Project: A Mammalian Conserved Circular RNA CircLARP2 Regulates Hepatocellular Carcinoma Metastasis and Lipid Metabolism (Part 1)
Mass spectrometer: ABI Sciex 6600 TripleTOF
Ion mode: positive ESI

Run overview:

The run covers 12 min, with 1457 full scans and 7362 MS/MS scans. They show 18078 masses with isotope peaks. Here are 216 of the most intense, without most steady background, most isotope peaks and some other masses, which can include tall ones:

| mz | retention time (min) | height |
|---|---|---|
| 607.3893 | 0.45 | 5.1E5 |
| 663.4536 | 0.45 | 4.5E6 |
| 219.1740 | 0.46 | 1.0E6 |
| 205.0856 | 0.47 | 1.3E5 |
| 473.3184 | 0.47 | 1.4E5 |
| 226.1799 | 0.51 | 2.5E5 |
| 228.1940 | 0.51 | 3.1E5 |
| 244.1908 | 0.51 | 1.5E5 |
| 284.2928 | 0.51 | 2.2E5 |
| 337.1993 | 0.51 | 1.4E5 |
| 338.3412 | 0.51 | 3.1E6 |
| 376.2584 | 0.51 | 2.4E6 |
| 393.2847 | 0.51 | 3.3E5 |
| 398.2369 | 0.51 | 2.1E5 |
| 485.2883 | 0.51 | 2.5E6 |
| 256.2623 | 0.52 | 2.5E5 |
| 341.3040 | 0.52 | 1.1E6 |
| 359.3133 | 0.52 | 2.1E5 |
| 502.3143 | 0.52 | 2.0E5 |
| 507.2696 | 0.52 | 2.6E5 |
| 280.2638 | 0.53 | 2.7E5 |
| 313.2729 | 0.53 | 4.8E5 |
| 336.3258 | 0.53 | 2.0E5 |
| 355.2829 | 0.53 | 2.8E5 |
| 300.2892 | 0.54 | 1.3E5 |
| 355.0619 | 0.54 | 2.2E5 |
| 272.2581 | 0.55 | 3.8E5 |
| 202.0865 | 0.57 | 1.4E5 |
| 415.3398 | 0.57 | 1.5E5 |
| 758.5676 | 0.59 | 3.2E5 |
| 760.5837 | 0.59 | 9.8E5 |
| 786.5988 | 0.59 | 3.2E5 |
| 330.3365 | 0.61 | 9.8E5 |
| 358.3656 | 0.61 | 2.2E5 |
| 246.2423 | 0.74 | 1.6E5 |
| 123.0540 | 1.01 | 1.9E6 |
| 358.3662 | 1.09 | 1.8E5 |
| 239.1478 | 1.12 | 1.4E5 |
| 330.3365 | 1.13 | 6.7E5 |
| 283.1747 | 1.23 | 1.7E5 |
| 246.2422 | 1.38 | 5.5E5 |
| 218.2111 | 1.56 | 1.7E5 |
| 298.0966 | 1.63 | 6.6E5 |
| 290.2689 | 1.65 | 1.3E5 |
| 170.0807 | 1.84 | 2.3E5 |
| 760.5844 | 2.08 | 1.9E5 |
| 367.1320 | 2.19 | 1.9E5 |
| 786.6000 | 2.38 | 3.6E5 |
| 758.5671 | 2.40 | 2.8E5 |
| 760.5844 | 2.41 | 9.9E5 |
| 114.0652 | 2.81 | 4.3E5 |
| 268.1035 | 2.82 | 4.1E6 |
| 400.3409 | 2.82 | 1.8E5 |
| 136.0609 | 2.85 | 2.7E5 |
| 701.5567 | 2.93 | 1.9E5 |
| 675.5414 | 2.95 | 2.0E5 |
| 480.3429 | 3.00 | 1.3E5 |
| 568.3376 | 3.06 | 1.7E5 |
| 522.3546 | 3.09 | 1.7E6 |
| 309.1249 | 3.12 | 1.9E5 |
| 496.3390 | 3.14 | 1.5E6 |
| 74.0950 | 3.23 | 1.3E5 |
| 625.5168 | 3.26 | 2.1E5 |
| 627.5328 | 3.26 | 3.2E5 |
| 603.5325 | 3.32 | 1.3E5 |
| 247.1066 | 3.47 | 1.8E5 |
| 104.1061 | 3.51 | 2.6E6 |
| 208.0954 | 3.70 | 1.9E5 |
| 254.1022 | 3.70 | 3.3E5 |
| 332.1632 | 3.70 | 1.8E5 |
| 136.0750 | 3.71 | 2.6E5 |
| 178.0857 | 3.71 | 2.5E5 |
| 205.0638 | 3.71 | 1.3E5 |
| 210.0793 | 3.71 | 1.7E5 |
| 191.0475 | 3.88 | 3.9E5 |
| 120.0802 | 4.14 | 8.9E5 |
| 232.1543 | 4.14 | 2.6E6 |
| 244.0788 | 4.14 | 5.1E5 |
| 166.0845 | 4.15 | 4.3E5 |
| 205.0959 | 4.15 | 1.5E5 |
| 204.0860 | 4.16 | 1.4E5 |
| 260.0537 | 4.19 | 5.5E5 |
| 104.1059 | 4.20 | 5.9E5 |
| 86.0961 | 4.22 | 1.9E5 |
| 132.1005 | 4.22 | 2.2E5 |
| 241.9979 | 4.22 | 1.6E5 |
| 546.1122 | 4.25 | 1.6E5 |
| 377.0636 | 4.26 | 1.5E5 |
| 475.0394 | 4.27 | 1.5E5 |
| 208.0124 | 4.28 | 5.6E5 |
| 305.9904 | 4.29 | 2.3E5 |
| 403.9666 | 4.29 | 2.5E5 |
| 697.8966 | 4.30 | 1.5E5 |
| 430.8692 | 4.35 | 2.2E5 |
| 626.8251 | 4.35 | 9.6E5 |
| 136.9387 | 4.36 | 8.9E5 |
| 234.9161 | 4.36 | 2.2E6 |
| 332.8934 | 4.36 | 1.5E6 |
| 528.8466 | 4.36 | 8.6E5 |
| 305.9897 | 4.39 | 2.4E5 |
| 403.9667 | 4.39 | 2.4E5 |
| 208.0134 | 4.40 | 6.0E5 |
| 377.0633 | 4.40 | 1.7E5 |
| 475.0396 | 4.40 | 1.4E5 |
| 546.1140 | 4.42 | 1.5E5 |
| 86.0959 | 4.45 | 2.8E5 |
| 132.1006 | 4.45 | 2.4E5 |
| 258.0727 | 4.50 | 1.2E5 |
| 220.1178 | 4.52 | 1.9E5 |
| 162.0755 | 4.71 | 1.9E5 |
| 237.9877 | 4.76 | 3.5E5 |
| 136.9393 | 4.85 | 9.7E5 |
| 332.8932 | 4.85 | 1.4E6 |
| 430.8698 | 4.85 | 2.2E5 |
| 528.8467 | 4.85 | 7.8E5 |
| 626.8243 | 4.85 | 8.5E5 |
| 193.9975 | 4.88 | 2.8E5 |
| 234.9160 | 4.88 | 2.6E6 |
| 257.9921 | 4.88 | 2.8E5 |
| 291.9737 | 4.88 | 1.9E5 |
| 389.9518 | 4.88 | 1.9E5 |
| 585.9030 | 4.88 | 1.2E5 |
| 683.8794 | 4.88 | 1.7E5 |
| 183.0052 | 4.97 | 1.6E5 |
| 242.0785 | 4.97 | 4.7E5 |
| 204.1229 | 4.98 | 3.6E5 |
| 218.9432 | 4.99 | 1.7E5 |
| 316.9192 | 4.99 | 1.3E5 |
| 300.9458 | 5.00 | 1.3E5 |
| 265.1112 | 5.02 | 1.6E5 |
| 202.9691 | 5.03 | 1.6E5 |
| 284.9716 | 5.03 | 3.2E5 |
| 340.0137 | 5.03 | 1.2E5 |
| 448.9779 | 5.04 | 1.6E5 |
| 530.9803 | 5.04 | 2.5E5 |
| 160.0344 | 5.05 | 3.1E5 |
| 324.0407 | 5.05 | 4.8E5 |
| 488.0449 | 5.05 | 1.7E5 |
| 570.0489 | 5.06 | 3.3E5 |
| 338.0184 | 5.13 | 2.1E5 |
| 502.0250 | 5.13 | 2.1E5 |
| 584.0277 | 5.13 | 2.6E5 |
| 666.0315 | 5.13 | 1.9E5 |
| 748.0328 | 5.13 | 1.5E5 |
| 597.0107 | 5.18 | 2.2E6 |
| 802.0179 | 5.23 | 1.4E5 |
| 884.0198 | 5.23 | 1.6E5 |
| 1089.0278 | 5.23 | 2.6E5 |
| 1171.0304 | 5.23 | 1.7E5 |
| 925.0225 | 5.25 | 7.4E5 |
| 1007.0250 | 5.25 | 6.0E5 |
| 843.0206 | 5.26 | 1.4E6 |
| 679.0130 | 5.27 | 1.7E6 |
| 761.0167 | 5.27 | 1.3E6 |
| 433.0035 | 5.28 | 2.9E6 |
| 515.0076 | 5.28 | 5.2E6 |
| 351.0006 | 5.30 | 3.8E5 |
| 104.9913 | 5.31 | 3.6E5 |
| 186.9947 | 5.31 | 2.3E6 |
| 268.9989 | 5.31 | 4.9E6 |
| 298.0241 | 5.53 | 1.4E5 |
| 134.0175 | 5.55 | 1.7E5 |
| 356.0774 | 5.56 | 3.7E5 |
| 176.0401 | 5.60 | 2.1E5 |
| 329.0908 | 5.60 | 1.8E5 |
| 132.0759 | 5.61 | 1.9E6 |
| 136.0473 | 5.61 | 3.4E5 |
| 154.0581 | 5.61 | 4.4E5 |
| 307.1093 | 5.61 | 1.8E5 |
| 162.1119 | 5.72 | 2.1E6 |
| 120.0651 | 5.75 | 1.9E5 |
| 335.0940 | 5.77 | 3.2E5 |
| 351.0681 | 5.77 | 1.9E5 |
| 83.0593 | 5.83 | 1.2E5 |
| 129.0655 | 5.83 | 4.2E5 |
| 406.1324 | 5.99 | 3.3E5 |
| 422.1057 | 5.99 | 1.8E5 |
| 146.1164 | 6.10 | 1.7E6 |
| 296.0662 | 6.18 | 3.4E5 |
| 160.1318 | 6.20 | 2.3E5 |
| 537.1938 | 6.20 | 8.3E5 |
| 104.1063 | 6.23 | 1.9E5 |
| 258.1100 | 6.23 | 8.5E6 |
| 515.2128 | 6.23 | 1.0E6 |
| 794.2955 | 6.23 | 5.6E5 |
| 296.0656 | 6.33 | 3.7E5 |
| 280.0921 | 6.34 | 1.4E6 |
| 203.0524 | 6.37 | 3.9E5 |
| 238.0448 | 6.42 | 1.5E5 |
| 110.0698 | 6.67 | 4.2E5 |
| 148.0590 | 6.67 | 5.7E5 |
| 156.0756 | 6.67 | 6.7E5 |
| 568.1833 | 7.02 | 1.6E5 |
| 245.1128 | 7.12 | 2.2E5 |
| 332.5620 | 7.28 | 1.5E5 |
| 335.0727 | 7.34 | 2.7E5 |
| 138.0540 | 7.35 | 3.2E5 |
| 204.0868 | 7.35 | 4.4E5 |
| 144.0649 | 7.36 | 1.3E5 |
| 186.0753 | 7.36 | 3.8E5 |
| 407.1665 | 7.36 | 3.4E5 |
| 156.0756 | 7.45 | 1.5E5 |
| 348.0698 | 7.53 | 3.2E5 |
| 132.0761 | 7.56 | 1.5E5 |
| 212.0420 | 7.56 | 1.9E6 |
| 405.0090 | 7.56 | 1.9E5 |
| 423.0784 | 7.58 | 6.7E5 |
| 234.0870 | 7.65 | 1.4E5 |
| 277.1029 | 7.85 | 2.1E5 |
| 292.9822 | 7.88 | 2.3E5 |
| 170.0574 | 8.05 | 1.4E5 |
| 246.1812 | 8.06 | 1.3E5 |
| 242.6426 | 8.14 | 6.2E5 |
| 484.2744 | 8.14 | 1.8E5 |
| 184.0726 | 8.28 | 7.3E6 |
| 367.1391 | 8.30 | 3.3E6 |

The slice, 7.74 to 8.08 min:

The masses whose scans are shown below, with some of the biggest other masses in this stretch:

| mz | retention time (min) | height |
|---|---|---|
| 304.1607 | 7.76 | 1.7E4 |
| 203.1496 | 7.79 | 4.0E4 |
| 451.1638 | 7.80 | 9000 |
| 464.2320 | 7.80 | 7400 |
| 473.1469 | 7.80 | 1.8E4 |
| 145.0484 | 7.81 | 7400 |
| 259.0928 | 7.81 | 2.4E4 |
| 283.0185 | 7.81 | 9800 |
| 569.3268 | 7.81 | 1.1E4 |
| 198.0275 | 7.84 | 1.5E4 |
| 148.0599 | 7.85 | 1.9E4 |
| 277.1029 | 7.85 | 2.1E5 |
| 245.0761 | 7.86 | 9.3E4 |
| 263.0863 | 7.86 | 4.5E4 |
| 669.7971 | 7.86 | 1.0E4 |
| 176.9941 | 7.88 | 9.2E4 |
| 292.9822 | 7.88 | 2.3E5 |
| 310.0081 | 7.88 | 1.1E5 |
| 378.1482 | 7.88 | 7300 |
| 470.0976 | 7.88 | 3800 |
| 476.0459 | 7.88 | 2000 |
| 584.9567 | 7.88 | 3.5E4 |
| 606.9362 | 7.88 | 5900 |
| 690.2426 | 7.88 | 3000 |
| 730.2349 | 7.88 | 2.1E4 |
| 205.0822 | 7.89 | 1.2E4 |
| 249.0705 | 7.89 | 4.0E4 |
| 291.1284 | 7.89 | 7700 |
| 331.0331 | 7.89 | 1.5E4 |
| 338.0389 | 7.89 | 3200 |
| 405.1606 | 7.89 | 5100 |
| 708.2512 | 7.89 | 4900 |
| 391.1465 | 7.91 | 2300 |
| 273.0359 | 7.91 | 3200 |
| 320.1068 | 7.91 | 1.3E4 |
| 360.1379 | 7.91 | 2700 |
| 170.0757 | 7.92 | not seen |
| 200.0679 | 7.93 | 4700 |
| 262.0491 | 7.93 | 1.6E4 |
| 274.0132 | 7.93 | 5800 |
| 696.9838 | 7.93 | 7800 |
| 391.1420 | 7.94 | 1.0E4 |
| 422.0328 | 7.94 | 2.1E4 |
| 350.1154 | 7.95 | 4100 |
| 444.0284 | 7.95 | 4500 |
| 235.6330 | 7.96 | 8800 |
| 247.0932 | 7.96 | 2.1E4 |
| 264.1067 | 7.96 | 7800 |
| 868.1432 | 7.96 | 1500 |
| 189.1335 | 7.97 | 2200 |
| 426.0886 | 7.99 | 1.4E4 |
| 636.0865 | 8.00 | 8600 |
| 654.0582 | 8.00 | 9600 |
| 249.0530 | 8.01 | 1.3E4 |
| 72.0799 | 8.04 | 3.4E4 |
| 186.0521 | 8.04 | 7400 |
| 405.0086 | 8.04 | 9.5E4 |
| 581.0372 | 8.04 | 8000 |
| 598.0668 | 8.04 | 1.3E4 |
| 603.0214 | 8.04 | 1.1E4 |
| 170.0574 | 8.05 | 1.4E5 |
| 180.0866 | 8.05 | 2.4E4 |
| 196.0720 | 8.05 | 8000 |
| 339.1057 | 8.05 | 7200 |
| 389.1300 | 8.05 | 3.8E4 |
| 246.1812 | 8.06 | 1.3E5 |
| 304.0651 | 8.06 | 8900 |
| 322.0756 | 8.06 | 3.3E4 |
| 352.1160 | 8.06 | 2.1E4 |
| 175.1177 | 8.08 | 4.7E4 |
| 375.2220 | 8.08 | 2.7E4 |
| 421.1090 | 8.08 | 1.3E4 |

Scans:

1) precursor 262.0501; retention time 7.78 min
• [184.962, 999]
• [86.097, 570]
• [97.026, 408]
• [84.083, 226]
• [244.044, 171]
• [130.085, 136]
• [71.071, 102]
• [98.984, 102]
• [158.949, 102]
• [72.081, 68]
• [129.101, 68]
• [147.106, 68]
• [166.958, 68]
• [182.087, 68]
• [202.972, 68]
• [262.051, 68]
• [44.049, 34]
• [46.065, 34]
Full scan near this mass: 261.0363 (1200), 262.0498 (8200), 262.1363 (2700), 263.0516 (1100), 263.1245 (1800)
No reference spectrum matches. Formula: undetermined. Small ions: 86.097 C5H12N+, 72.081 C4H10N+. Possible markers: 86.097 (leucine or isoleucine immonium).

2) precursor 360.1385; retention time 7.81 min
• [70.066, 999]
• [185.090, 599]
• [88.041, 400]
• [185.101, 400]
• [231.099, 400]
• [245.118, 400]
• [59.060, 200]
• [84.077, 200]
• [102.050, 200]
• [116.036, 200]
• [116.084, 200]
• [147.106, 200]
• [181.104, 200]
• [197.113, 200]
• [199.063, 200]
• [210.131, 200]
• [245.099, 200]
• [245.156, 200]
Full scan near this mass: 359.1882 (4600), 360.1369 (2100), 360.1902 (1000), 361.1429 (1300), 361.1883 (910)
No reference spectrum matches. Formula: undetermined. Small ions: 88.041 C3H6NO2+, 70.066 C4H8N+, 59.060 C2H7N2+. Possible markers: 70.066 (proline immonium).

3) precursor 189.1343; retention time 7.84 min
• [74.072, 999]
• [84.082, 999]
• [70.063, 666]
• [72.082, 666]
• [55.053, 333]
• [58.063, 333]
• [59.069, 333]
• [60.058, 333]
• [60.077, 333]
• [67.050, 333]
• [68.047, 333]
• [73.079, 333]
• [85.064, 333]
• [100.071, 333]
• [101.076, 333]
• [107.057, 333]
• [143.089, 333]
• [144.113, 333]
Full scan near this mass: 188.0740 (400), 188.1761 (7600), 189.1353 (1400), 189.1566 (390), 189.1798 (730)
Assigned ions: 144.113 C6H14N3O+, 85.064 C5H9O+, 84.082 C5H10N+, 72.082 C4H10N+, 55.053 C4H7+. Tentative composition C7H17N4O2+. The spectrum may be mixed.

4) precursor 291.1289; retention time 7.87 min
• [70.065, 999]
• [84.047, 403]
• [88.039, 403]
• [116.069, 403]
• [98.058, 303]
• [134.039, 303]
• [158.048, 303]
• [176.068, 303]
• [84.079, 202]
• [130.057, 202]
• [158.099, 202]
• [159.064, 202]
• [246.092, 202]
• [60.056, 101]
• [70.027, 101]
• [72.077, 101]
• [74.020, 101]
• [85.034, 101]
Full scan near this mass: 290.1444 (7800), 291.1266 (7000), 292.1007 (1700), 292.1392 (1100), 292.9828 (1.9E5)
[M+H]+ of C10H18N4O6; a weak lead is Argininosuccinic acid, N=C(NCCCC(N)C(=O)O)NC(CC(=O)O)C(=O)O or something close to it. Class: Carboxylic acids and derivatives.
Chance of each structure for C10H18N4O6 [M+H]+: 0.36 Argininosuccinic acid, N=C(NCCCC(N)C(=O)O)NC(CC(=O)O)C(=O)O | 0.64 none of these

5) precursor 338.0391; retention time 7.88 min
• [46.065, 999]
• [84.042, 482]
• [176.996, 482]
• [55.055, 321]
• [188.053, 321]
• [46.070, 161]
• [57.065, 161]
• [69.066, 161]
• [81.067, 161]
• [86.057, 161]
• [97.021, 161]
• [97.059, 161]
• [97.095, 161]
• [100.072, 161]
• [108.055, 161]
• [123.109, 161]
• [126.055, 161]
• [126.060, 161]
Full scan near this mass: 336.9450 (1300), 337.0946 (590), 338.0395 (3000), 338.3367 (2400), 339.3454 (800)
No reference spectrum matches. Ranked ion formulas (unconfirmed): C12H14NNaO7P+ 0.13. Small ions: 55.055 C4H7+, 46.065 C2H8N+. The spectrum may be mixed.

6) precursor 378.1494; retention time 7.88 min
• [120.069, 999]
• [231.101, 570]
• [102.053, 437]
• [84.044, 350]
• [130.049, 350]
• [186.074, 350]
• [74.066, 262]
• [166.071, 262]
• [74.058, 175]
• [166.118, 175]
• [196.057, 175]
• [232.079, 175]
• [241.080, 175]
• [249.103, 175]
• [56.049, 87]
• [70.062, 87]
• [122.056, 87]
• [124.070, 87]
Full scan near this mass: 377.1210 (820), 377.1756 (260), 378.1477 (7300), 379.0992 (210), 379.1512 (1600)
Assigned ions: 186.074 C3H12N3O6+, 166.071 C5H12NO5+, 130.049 C5H8NO3+, 84.044 C4H6NO+. Ion C14H24N3O9+, likely [M+H]+ of C14H23N3O9; structure open. Class: Carboxylic acids and derivatives.
Chance of each structure for C14H23N3O9 [M+H]+: 0.22 Glu-Glu-Thr, CC(O)C(NC(=O)C(CCC(=O)O)NC(=O)C(N)CCC(=O)O)C(=O)O | 0.05 CC(O)C(NC(=O)C(CCC(=O)O)NC(=O)CCC(N)C(=O)O)C(=O)O (in silico) | 0.73 none of these

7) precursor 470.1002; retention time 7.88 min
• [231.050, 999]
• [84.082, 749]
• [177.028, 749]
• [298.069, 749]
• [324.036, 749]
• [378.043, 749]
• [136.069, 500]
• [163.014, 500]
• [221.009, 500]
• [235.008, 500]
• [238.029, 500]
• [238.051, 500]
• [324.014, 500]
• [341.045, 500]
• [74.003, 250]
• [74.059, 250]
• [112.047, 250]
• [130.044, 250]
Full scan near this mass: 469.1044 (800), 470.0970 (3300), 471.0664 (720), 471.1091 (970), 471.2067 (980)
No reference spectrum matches. Formula: undetermined. Small ions: 84.082 C5H10N+, 74.059 C3H8NO+. Possible markers: 84.082 (lysine or pipecolate immonium).

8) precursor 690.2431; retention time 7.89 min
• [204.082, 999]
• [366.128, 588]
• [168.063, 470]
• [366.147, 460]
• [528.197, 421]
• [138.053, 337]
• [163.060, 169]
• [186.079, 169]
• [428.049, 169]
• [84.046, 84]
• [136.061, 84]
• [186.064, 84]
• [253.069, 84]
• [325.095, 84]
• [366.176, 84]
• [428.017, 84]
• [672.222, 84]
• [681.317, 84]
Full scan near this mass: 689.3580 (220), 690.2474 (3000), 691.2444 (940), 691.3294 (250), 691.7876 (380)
Ion formula C26H44NO20+; adduct and structure open.

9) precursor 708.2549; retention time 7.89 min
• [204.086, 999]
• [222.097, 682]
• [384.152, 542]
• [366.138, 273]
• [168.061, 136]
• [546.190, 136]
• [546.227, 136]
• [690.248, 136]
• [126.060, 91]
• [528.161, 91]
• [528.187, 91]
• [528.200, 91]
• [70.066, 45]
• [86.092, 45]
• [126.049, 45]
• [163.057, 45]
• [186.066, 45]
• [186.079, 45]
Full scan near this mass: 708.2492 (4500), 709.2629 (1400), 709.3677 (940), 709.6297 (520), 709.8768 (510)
Tentative composition C26H46NO21+. Another ion of the same compound would help confirm this.

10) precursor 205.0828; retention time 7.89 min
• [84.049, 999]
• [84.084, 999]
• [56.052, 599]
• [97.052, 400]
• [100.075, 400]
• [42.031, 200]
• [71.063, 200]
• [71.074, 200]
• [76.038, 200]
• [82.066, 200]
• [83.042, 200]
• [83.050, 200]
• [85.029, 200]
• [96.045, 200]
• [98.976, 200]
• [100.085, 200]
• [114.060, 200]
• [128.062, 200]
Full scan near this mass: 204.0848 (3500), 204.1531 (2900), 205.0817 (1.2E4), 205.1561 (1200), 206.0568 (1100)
Tentative composition C7H13N2O5+. A better scan would help confirm this. Much of the strong signal is not assigned to this ion.

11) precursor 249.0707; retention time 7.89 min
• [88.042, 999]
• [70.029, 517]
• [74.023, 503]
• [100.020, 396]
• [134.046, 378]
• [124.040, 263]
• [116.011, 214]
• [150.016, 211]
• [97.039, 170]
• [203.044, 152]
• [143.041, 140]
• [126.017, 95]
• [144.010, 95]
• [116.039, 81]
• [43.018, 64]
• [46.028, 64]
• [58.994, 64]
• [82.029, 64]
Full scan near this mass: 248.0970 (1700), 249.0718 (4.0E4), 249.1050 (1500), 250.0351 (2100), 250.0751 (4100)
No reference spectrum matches. Formula: undetermined. Small ions: 82.029 C4H4NO+, 74.023 C2H4NO2+, 70.029 C3H4NO+, 43.018 C2H3O+.

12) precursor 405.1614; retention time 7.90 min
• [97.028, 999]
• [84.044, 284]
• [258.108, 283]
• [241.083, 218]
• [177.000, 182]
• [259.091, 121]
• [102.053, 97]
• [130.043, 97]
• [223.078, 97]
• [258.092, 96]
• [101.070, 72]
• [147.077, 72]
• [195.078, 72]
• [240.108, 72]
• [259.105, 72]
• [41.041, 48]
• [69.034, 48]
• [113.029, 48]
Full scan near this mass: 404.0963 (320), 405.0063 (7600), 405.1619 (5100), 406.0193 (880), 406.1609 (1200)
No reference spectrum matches. Ranked ion formulas (unconfirmed): C15H25N4O9+ 0.16. Small ions: 101.070 C4H9N2O+. The spectrum may be mixed.

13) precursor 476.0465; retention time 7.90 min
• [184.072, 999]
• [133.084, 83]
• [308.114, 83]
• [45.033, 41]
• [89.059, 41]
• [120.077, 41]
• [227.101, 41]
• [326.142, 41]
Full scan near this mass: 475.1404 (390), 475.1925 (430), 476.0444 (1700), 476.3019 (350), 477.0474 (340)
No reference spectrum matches. Ranked ion formulas (unconfirmed): C17H18NO13S+ 0.08.

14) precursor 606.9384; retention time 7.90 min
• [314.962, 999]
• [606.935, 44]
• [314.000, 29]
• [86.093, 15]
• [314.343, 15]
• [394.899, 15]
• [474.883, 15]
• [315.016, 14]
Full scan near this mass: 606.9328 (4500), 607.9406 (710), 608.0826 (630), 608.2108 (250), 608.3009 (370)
Likely inorganic or metal-containing ion.

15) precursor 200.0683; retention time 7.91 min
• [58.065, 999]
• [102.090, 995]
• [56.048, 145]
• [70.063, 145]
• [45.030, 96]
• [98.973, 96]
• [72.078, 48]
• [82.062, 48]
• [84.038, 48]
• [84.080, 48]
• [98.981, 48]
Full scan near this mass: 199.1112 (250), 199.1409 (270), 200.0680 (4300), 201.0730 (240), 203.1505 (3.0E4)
Tentative composition C5H15NO5P+. This spectrum alone may not be enough to confirm it.

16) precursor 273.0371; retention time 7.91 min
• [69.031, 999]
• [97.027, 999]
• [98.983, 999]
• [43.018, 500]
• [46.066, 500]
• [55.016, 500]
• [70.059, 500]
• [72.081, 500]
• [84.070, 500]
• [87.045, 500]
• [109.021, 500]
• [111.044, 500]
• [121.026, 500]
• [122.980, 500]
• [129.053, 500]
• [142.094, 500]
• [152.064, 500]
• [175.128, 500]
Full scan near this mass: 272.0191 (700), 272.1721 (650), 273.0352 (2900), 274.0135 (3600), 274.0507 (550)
Ion formula C7H14O9P+; adduct and structure open. A better scan would help confirm this. Much of the strong signal is not assigned to this ion.

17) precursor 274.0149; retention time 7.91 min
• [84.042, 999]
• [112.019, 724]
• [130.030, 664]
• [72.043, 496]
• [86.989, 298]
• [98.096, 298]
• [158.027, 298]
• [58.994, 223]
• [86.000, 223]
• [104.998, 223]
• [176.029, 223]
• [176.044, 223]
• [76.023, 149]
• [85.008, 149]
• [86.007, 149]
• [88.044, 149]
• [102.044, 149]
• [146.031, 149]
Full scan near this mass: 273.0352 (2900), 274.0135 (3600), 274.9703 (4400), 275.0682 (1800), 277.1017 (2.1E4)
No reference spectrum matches. Formula: undetermined.

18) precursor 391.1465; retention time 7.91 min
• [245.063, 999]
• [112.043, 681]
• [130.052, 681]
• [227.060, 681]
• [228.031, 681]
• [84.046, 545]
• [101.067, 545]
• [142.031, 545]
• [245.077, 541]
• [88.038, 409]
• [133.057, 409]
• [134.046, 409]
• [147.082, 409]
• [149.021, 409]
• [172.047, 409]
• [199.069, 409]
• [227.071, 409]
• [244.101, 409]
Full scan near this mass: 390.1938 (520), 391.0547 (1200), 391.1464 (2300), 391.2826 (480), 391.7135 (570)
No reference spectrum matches. Formula: undetermined. Small ions: 88.038 C3H6NO2+, 84.046 C4H6NO+. Possible markers: 84.046 (glutamate or glutamine fragment). The spectrum may be mixed.

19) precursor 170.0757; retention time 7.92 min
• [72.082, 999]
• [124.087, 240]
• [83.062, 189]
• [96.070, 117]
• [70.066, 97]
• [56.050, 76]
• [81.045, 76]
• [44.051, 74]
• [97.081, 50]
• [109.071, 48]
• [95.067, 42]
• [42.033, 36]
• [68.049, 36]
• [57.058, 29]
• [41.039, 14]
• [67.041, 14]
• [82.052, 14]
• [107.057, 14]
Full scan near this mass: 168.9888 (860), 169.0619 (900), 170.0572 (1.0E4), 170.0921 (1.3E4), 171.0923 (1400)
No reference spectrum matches. Ranked ion formulas (unconfirmed): C7H12N3S+ 0.20. Small ions: 83.062 C4H7N2+, 81.045 C4H5N2+, 70.066 C4H8N+, 56.050 C3H6N+.

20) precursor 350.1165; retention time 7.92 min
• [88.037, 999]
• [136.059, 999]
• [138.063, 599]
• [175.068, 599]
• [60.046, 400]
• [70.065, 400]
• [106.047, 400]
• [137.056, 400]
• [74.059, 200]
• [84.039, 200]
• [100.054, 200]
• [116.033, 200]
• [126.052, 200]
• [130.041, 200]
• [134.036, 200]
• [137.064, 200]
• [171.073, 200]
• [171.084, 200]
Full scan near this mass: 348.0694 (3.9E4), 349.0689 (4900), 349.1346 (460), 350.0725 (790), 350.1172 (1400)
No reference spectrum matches. Formula: undetermined. Small ions: 116.033 C4H6NO3+, 74.059 C3H8NO+, 70.065 C4H8N+, 60.046 C2H6NO+. Possible markers: 70.065 (proline immonium). The spectrum may be mixed.

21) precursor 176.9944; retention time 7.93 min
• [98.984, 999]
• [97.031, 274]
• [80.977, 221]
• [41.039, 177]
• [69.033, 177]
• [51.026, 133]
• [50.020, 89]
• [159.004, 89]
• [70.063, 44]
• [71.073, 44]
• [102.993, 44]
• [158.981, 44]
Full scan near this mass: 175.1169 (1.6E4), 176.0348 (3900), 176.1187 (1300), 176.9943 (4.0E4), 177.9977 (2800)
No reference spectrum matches. Ranked ion formulas (unconfirmed): C5H6O5P+ 0.49. Small ions: 41.039 C3H5+.

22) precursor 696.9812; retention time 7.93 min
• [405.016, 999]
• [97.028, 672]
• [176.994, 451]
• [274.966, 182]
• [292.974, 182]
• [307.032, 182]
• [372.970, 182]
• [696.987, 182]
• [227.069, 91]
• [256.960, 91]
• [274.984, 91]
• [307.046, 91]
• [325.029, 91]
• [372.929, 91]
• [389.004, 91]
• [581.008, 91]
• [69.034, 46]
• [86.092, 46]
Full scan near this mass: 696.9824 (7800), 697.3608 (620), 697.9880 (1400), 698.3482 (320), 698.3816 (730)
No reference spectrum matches. Ranked ion formulas (unconfirmed): C22H19O22P2+ 0.36.

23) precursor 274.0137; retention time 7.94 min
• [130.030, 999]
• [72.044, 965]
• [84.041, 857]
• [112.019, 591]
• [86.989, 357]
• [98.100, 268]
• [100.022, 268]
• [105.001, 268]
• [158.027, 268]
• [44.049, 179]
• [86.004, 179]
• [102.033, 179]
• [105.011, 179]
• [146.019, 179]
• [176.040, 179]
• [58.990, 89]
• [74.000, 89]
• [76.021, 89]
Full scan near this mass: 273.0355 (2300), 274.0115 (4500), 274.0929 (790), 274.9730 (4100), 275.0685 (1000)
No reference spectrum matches. Formula: undetermined. Small ions: 72.044 C3H6NO+, 44.049 C2H6N+.

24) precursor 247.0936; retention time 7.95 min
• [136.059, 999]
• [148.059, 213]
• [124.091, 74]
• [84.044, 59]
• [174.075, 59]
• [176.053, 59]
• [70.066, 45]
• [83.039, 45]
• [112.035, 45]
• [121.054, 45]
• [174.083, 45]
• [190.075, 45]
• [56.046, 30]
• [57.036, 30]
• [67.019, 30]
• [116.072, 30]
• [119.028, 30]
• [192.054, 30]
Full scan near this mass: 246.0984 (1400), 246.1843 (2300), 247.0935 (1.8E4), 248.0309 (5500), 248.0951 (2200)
Fragments: 84.044 C4H6NO+, 70.066 C4H8N+. Tentative composition C10H11N6O2+. Much of the strong signal is not assigned to this ion.

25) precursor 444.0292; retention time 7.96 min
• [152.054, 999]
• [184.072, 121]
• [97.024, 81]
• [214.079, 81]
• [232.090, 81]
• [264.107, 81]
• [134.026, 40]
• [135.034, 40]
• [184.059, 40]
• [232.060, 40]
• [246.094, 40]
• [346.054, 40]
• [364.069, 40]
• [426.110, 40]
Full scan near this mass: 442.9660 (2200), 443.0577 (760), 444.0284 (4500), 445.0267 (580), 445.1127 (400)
Tentatively Guanosine diphosphate, Nc1nc(=O)c2ncn(C3OC(COP(=O)(O)OP(=O)(O)O)C(O)C3O)c2[nH]1 (C10H15N5O11P2, [M+H]+). Class: Purine nucleotides. A better scan would help confirm this.
Chance of each structure for C10H15N5O11P2 [M+H]+: 0.67 Guanosine diphosphate, Nc1nc(=O)c2ncn(C3OC(COP(=O)(O)OP(=O)(O)O)C(O)C3O)c2[nH]1 | 0.33 none of these

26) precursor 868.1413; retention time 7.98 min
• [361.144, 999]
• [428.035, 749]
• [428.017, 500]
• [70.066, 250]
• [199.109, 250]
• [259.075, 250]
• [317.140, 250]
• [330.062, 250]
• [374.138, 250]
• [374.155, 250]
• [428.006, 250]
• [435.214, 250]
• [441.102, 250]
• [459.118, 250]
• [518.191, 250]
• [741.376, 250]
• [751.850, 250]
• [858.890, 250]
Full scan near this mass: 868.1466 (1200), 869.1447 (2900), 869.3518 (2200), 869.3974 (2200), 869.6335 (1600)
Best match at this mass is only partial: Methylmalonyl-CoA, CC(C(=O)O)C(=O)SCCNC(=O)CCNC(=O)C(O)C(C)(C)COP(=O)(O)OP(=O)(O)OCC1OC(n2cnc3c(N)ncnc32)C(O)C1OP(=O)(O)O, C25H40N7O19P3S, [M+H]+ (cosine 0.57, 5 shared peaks). Formula: undetermined. Small ions: 70.066 C4H8N+. Possible markers: 70.066 (proline immonium). The spectrum may be mixed.

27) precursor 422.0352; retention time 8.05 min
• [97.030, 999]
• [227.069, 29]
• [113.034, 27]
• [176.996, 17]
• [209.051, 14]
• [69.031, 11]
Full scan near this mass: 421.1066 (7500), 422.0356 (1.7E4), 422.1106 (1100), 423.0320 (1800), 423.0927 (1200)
Likely Uridine 5'-diphosphate, O=c1ccn(C2OC(COP(=O)(O)OP(=O)(O)O)C(O)C2O)c(=O)[nH]1 (C9H14N2O12P2, [M+NH4]+).
Chance of each structure for C9H14N2O12P2 [M+NH4]+: 0.88 Uridine 5'-diphosphate, O=c1ccn(C2OC(COP(=O)(O)OP(=O)(O)O)C(O)C2O)c(=O)[nH]1 | 0.12 none of these

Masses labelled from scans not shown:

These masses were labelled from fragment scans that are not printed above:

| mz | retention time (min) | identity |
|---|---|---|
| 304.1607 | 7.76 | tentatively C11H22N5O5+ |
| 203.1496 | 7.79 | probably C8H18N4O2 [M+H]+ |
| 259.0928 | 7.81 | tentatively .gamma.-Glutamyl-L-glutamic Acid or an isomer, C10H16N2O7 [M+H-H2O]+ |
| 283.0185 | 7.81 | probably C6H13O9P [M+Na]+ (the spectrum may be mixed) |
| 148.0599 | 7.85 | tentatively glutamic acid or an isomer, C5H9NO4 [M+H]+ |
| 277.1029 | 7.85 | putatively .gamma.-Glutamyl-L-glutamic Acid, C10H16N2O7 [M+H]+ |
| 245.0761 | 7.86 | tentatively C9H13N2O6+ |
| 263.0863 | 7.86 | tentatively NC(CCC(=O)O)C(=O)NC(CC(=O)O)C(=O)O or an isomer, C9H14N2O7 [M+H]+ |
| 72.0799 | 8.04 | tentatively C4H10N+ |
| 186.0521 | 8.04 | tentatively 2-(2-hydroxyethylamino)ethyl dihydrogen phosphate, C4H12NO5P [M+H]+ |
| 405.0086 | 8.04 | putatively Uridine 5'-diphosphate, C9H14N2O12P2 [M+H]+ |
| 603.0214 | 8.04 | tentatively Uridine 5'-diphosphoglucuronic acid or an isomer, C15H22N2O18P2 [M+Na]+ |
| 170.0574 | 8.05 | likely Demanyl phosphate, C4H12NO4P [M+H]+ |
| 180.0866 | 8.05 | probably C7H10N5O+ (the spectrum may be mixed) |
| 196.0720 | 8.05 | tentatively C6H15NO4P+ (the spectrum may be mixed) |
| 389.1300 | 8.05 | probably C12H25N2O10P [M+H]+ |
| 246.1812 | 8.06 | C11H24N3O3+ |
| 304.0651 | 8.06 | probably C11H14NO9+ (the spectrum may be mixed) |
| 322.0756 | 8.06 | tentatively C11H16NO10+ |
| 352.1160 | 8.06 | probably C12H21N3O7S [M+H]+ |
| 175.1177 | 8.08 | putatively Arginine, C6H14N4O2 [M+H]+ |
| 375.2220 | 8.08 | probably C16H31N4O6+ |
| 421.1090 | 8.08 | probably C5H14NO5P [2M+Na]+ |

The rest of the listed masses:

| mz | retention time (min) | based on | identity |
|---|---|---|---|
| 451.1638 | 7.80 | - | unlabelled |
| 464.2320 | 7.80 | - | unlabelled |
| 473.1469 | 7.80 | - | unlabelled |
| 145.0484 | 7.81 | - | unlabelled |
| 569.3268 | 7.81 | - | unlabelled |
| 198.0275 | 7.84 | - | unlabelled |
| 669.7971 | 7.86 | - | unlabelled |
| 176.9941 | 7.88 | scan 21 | unlabelled |
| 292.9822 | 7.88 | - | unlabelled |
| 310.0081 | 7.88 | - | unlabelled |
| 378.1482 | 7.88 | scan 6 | probably C14H23N3O9 [M+H]+ |
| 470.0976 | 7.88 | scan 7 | unlabelled |
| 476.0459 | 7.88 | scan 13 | unlabelled |
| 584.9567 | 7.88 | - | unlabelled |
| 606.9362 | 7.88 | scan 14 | probably an inorganic or metal-containing ion |
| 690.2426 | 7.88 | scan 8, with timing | probably [M+H-H2O]+ of the molecule that gives 708.2512 (tentatively C26H45NO21) |
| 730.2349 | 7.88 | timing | probably [M+Na]+ of the molecule that gives 708.2512 (tentatively C26H45NO21) |
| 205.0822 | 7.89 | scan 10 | tentatively C7H13N2O5+ (the spectrum may be mixed) |
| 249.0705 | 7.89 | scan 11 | unlabelled |
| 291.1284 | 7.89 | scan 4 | tentatively Argininosuccinic acid or an isomer, C10H18N4O6 [M+H]+ |
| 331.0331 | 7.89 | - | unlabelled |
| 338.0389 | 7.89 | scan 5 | unlabelled |
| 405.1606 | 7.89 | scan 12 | unlabelled |
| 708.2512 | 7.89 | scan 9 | tentatively C26H46NO21+, which with 730.2349 and 690.2426 fits [M+H]+ of C26H45NO21 |
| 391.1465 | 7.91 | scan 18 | unlabelled |
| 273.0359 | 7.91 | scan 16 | probably C7H14O9P+ (the spectrum may be mixed) |
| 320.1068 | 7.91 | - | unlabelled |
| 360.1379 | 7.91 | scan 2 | unlabelled |
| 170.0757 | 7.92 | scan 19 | unlabelled |
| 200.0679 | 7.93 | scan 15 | tentatively C5H15NO5P+ |
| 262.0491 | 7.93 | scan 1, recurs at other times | unlabelled (perhaps background, or a peak's tail) |
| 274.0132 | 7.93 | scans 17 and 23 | unlabelled |
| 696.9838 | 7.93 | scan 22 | unlabelled |
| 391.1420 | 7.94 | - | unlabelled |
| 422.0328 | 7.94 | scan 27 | likely Uridine 5'-diphosphate, C9H14N2O12P2 [M+NH4]+ |
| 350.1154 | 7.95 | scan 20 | unlabelled |
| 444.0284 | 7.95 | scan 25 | tentatively Guanosine diphosphate, C10H15N5O11P2 [M+H]+ |
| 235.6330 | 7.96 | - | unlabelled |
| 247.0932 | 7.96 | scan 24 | tentatively C10H11N6O2+ (the spectrum may be mixed) |
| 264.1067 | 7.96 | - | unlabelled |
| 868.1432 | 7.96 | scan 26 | unlabelled |
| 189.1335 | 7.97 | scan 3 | tentatively C7H17N4O2+ (the spectrum may be mixed) |
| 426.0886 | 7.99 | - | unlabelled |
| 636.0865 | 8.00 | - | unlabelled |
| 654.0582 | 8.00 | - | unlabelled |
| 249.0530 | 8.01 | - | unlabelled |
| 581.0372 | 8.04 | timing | probably [M+H]+ of the molecule that gives 603.0214 (tentatively Uridine 5'-diphosphoglucuronic acid or an isomer) |
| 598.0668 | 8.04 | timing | probably [M+NH4]+ of the molecule that gives 603.0214 (tentatively Uridine 5'-diphosphoglucuronic acid or an isomer) |
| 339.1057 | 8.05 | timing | probably [2M+H]+ of the molecule that gives 170.0574 (likely Demanyl phosphate) |

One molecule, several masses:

- At 7.89 min, 3 masses probably come from one molecule, C26H45NO21: 708.2512 [M+H]+, 730.2349 [M+Na]+ and 690.2426 [M+H-H2O]+.
- At 8.04 min, 3 masses probably come from one molecule, tentatively Uridine 5'-diphosphoglucuronic acid or an isomer (C15H22N2O18P2): 603.0214 [M+Na]+, 581.0372 [M+H]+ and 598.0668 [M+NH4]+.
- At 8.05 min, 2 masses probably come from one molecule, likely Demanyl phosphate (C4H12NO4P): 170.0574 [M+H]+ and 339.1057 [2M+H]+.